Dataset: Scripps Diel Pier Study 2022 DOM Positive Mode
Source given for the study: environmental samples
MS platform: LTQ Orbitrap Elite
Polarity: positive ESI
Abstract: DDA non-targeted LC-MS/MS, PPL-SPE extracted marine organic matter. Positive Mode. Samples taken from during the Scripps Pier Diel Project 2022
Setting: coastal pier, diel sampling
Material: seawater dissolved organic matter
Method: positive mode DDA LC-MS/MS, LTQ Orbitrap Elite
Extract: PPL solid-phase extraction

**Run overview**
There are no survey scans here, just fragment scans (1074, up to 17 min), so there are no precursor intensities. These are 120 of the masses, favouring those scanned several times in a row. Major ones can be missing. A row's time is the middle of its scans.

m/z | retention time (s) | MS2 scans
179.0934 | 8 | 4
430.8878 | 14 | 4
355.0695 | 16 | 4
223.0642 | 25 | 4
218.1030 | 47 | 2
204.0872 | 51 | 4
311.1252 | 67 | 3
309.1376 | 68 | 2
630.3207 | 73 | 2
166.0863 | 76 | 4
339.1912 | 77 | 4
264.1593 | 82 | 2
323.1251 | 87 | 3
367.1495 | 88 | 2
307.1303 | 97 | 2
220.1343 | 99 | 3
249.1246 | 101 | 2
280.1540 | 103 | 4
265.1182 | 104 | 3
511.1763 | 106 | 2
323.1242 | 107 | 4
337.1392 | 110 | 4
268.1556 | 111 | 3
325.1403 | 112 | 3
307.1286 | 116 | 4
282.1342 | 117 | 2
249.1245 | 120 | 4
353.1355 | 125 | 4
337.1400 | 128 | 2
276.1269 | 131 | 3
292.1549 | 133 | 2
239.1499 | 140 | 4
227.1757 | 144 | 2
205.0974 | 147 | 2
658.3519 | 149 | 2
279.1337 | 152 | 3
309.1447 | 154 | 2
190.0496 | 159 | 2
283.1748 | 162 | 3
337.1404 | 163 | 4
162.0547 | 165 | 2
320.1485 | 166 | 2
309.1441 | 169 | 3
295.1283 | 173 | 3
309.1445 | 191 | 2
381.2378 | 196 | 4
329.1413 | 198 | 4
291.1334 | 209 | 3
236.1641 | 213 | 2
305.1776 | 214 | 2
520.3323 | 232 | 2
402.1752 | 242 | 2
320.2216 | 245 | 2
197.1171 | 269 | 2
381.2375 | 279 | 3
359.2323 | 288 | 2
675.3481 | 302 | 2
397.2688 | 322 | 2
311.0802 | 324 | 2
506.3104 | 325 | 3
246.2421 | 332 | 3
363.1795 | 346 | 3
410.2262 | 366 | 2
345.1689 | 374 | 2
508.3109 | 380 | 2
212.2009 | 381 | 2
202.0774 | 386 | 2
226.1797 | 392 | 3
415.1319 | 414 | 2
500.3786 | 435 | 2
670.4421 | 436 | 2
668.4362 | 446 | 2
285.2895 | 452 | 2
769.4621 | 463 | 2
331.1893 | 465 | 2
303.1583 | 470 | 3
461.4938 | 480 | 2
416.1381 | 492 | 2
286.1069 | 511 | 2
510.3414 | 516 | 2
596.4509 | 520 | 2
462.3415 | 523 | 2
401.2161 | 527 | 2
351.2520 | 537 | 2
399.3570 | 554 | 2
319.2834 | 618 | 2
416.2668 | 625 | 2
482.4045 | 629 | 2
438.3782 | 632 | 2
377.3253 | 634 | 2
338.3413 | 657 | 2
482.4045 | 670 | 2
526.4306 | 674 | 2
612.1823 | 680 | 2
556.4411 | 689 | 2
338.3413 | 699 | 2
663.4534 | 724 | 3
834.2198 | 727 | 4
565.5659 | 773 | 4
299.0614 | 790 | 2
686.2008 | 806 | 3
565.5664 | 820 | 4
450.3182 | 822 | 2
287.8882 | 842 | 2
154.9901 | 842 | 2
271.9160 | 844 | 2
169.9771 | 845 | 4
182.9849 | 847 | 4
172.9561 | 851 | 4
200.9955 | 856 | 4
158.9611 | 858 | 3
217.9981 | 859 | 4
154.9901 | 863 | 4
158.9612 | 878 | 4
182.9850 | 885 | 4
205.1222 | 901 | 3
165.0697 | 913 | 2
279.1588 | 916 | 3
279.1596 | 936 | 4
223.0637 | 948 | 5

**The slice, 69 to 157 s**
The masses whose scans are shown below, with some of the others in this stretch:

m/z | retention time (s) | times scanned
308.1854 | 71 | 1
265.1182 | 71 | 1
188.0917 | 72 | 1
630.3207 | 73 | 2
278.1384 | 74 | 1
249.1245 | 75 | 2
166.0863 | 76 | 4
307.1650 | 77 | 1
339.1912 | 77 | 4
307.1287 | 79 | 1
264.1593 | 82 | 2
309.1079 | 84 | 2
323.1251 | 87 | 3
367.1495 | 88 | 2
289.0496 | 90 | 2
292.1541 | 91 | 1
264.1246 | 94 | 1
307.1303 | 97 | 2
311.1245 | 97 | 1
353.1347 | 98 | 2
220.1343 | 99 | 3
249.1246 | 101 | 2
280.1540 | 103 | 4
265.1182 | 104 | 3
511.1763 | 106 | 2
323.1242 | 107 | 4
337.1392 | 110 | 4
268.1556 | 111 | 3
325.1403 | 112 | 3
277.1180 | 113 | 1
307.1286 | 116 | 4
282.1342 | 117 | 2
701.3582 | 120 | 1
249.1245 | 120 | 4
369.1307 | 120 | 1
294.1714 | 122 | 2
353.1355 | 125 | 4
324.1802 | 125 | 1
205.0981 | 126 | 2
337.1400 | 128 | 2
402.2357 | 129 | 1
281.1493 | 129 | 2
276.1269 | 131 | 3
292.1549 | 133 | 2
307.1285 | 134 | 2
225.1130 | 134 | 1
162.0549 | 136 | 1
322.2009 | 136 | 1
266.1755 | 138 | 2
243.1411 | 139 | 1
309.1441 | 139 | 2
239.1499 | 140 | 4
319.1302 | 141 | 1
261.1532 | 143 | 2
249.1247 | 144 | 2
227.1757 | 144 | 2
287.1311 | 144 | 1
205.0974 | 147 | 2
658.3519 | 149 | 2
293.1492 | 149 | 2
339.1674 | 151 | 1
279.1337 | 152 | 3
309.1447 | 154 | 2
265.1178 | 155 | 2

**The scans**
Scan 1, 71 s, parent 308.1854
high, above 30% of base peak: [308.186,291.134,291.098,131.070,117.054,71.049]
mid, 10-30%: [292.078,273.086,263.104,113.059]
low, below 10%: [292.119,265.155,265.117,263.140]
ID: Ion formula probably C17H26NO4+. Confidence 0.59.
Peak formulas, by exact mass: 308.186 C17H26NO4+ precursor | 131.070 C6H11O3+ loss of C11H15NO | 117.054 C5H9O3+ loss of C12H17NO | 113.059 C6H9O2+ loss of C11H17NO2 | 71.049 C4H7O+

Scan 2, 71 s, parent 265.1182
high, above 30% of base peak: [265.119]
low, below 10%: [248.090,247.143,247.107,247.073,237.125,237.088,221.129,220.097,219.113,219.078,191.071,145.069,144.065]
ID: Reads as calcium adduct ion (CaC10H22N2O2Na+). Confidence 0.59.

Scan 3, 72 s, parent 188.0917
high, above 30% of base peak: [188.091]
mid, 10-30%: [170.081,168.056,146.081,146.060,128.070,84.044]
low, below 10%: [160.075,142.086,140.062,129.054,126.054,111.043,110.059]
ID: Ion formula C8H14NO4+; adduct and structure open. Confidence 1.00.
Peak formulas, by exact mass: 188.091 C8H14NO4+ precursor | 170.081 C8H12NO3+ loss of H2O | 146.081 C6H12NO3+ loss of C2H2O | 142.086 C7H12NO2+ loss of CH2O2 | 129.054 C6H9O3+ loss of C2H5NO | 128.070 C6H10NO2+ loss of C2H4O2 | 126.054 C6H8NO2+ loss of C2H6O2 | 111.043 C6H7O2+ loss of C2H7NO2 | 110.059 C6H8NO+ loss of C2H6O3 | 84.044 C4H6NO+ loss of C4H8O3

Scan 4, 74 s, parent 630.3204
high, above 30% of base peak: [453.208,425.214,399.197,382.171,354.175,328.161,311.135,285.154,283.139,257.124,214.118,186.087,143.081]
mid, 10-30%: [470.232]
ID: Fragments with one fitting formula: 143.081 C6H11N2O2+. No confident formula. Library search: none.

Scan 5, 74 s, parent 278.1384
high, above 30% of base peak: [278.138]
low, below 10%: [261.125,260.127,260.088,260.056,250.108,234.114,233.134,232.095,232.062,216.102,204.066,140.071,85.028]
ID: Ion formula probably C15H20NO4+.

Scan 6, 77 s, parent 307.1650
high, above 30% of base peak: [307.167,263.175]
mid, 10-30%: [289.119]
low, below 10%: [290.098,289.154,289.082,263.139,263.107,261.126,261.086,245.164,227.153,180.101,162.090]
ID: Precursor loses CO2 to 263.175. Formula candidates: C16H23N2O4+ 0.80. If right, neutral C16H22N2O4, [M+H]+. If C16H23N2O4+: assigned ions: 263.175 C15H23N2O2+, 245.164 C15H21N2O+, 227.153 C15H19N2+, 180.101 C10H14NO2+, 162.090 C10H12NO+. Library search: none.

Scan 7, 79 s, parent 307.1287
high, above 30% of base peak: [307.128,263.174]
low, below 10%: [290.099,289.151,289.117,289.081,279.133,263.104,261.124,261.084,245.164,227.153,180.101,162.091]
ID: Ion formula probably C15H19N2O5+. This scan alone may not settle the call.

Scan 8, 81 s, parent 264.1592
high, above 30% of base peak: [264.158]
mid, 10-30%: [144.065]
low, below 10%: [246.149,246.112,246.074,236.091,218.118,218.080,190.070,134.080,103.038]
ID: Ion formula probably C15H22NO3+. The call may need more than this one scan. Confidence 0.62.
Peak formulas, by exact mass: 264.158 C15H22NO3+ precursor | 144.065 C6H10NO3+ loss of C9H12

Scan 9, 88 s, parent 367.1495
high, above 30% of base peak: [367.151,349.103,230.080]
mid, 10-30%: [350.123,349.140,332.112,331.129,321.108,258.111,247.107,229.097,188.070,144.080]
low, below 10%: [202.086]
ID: Precursor loses NH3 to 350.123, H2O + NH3 to 332.112, C2H6O to 321.108. Fragments with one fitting formula: 144.080 C10H10N+. No confident formula. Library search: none.

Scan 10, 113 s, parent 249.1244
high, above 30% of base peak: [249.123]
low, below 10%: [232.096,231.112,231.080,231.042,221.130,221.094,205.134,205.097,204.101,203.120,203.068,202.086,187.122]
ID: Ion formula C13H17N2O3+; adduct and structure open. This scan alone may not settle the call. Confidence 0.91.
Peak formulas, by exact mass: 249.123 C13H17N2O3+ precursor | 232.096 C13H14NO3+ loss of NH3 | 231.112 C13H15N2O2+ loss of H2O | 204.101 C12H14NO2+ loss of CH3NO | 203.068 C12H11O3+ loss of CH6N2 | 202.086 C12H12NO2+ loss of CH5NO | 187.122 C12H15N2+ loss of CH2O3

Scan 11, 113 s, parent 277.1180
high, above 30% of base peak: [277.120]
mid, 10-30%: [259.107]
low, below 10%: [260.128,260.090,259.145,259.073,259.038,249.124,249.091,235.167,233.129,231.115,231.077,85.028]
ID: Reads as calcium adduct ion (CaC11H22N2O2Na+). Confidence 0.65.

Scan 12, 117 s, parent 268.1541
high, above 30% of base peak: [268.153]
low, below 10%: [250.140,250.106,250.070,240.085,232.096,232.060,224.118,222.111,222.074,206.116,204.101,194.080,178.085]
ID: Ion formula probably C14H22NO4+. This scan alone may not settle the call.

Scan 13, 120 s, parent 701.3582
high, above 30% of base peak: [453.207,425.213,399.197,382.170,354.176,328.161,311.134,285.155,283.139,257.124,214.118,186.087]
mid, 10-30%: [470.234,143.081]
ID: Fragments with one fitting formula: 143.081 C6H11N2O2+. No confident formula. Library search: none.

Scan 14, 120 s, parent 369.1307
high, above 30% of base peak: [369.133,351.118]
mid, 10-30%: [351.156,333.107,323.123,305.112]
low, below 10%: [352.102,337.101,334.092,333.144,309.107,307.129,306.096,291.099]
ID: Precursor loses H2O to 351.118, CH2O2 to 323.123. No confident formula. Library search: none.

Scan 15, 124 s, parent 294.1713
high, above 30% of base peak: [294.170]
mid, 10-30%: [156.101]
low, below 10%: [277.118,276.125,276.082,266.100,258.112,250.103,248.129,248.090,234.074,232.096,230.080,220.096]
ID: Reads as metal adduct ion. This scan alone may not settle the call. Confidence 0.65.

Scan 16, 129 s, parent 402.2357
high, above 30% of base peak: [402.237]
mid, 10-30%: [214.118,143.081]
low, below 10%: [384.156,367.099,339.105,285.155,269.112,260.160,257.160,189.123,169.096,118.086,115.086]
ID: Fragments with one fitting formula: 169.096 C8H13N2O2+, 143.081 C6H11N2O2+, 118.086 C5H12NO2+, 115.086 C5H11N2O+. No confident formula. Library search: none.

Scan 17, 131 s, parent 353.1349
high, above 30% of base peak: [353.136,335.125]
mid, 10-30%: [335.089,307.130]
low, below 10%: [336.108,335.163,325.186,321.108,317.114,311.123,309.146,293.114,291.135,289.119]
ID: Precursor loses NH3 to 336.108, 2 H2O to 317.114, C2H4O2 to 293.114, CH2O2 + H2O to 289.119. Formula candidates: C19H22NaO5+ 0.16. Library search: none.

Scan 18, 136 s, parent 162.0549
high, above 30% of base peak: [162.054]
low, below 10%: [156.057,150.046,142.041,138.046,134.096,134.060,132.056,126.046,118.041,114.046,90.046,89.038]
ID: Ion formula C9H8NO2+; adduct and structure open.

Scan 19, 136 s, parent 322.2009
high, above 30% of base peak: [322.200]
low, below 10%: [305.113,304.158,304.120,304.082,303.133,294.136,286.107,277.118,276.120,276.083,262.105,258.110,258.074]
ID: Ion formula probably C18H28NO4+. This scan alone may not settle the call.

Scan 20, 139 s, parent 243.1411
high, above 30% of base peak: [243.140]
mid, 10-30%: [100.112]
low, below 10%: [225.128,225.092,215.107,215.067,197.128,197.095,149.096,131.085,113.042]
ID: No confident formula. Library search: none.

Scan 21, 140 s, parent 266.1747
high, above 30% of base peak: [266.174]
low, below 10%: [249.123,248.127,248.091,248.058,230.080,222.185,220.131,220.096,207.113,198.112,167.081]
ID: Ion formula C15H24NO3+; adduct and structure open. This scan alone may not settle the call.

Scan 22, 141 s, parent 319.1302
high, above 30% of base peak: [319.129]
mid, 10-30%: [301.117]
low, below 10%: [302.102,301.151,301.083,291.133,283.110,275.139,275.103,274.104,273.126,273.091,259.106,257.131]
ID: Formula candidates: C19H20NaO3+ 0.10. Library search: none.

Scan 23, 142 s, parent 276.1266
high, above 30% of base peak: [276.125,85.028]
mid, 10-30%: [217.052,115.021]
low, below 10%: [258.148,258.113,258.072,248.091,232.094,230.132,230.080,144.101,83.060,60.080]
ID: Ion formula probably C12H22NO4S+. Confidence 0.88.
Peak formulas, by exact mass: 276.125 C12H22NO4S+ precursor | 217.052 C9H13O4S+ loss of C3H9N | 144.101 C7H14NO2+ loss of C5H8O2S | 115.021 C5H7OS+ loss of C7H15NO3 | 85.028 C4H5O2+ loss of C8H17NO2S

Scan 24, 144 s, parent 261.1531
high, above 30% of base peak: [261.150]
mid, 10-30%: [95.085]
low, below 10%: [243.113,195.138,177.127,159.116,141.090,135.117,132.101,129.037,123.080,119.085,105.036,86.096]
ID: Fragments with one fitting formula: 141.090 C8H13O2+, 132.101 C6H14NO2+, 95.085 C7H11+. No confident formula. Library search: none.

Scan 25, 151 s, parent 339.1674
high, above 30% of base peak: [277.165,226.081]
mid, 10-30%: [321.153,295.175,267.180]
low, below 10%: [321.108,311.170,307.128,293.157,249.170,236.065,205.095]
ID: Formula candidates: C15H23N4O5+ 0.09. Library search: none.

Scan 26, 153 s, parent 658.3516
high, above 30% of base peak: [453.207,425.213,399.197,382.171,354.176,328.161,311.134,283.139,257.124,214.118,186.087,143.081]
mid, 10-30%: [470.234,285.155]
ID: Fragments with one fitting formula: 143.081 C6H11N2O2+. No confident formula. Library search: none.

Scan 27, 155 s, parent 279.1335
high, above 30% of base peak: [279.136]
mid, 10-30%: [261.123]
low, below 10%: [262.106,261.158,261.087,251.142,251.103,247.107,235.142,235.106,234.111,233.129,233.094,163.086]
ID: Precursor loses NH3 to 262.106, H2O to 261.123, CH4O to 247.107. Formula candidates: C14H19N2O4+ 0.95. If right, neutral C14H18N2O4, [M+H]+. If C14H19N2O4+: fragments: 262.106 C14H16NO4+, 261.123 C14H17N2O3+, 247.107 C13H15N2O3+, 235.106 C12H15N2O3+, 234.111 C13H16NO3+, 163.086 C9H11N2O+. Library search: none.

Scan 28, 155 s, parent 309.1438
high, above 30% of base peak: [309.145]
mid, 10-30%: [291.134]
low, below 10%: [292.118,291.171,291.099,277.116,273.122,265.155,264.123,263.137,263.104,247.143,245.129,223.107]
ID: Precursor loses 2 H2O to 273.122, CH2O2 to 263.137. No confident formula. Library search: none.

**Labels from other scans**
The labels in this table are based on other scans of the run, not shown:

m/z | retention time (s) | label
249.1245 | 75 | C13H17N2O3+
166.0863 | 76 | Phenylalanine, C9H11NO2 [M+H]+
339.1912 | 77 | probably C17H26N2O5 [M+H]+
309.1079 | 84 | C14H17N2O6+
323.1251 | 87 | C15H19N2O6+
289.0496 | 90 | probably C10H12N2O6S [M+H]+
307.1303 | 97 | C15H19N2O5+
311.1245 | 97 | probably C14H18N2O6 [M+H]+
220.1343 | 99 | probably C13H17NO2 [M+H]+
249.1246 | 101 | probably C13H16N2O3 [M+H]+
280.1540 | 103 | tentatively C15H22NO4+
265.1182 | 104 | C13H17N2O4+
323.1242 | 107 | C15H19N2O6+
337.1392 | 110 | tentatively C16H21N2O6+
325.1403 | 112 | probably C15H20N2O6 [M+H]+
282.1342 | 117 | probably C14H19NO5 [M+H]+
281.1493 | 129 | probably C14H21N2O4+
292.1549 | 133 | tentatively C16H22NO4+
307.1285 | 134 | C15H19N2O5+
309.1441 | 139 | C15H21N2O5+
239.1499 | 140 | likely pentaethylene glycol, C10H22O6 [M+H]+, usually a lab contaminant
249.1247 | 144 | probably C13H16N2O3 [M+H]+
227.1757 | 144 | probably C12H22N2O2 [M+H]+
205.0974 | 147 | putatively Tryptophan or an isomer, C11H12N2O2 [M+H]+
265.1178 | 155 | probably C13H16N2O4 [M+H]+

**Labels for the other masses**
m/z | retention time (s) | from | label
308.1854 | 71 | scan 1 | tentatively C17H26NO4+
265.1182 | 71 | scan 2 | probably a calcium adduct ion
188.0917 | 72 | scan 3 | C8H14NO4+
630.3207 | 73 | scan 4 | no label
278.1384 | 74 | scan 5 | tentatively C15H20NO4+
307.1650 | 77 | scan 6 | no label
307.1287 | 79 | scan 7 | tentatively C15H19N2O5+
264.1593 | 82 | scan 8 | tentatively C15H22NO3+
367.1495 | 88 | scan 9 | no label
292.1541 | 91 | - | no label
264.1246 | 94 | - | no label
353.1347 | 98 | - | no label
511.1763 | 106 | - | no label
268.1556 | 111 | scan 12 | tentatively C14H22NO4+
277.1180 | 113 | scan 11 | probably a calcium adduct ion
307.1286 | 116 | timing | probably [M+H-H2O]+ of the molecule that gives 325.1403 (C15H20N2O6)
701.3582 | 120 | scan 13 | no label
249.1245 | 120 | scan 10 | probably C13H17N2O3+
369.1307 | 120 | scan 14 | no label
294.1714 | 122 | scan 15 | probably a metal adduct ion
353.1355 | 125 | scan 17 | no label
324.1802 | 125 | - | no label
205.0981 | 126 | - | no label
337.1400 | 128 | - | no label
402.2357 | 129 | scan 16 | no label
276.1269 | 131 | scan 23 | tentatively C12H22NO4S+
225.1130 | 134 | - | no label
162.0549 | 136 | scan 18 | probably C9H8NO2+
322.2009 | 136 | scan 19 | tentatively C18H28NO4+
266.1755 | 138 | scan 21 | probably C15H24NO3+
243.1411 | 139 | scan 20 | no label
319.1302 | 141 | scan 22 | no label
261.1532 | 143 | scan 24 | no label
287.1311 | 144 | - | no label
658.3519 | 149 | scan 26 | no label
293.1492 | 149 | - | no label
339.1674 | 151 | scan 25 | no label
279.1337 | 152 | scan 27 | no label
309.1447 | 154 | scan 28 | no label

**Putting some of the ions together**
- At 112 s, 2 masses probably come from one molecule, C15H20N2O6: 325.1403 [M+H]+ and 307.1286 [M+H-H2O]+.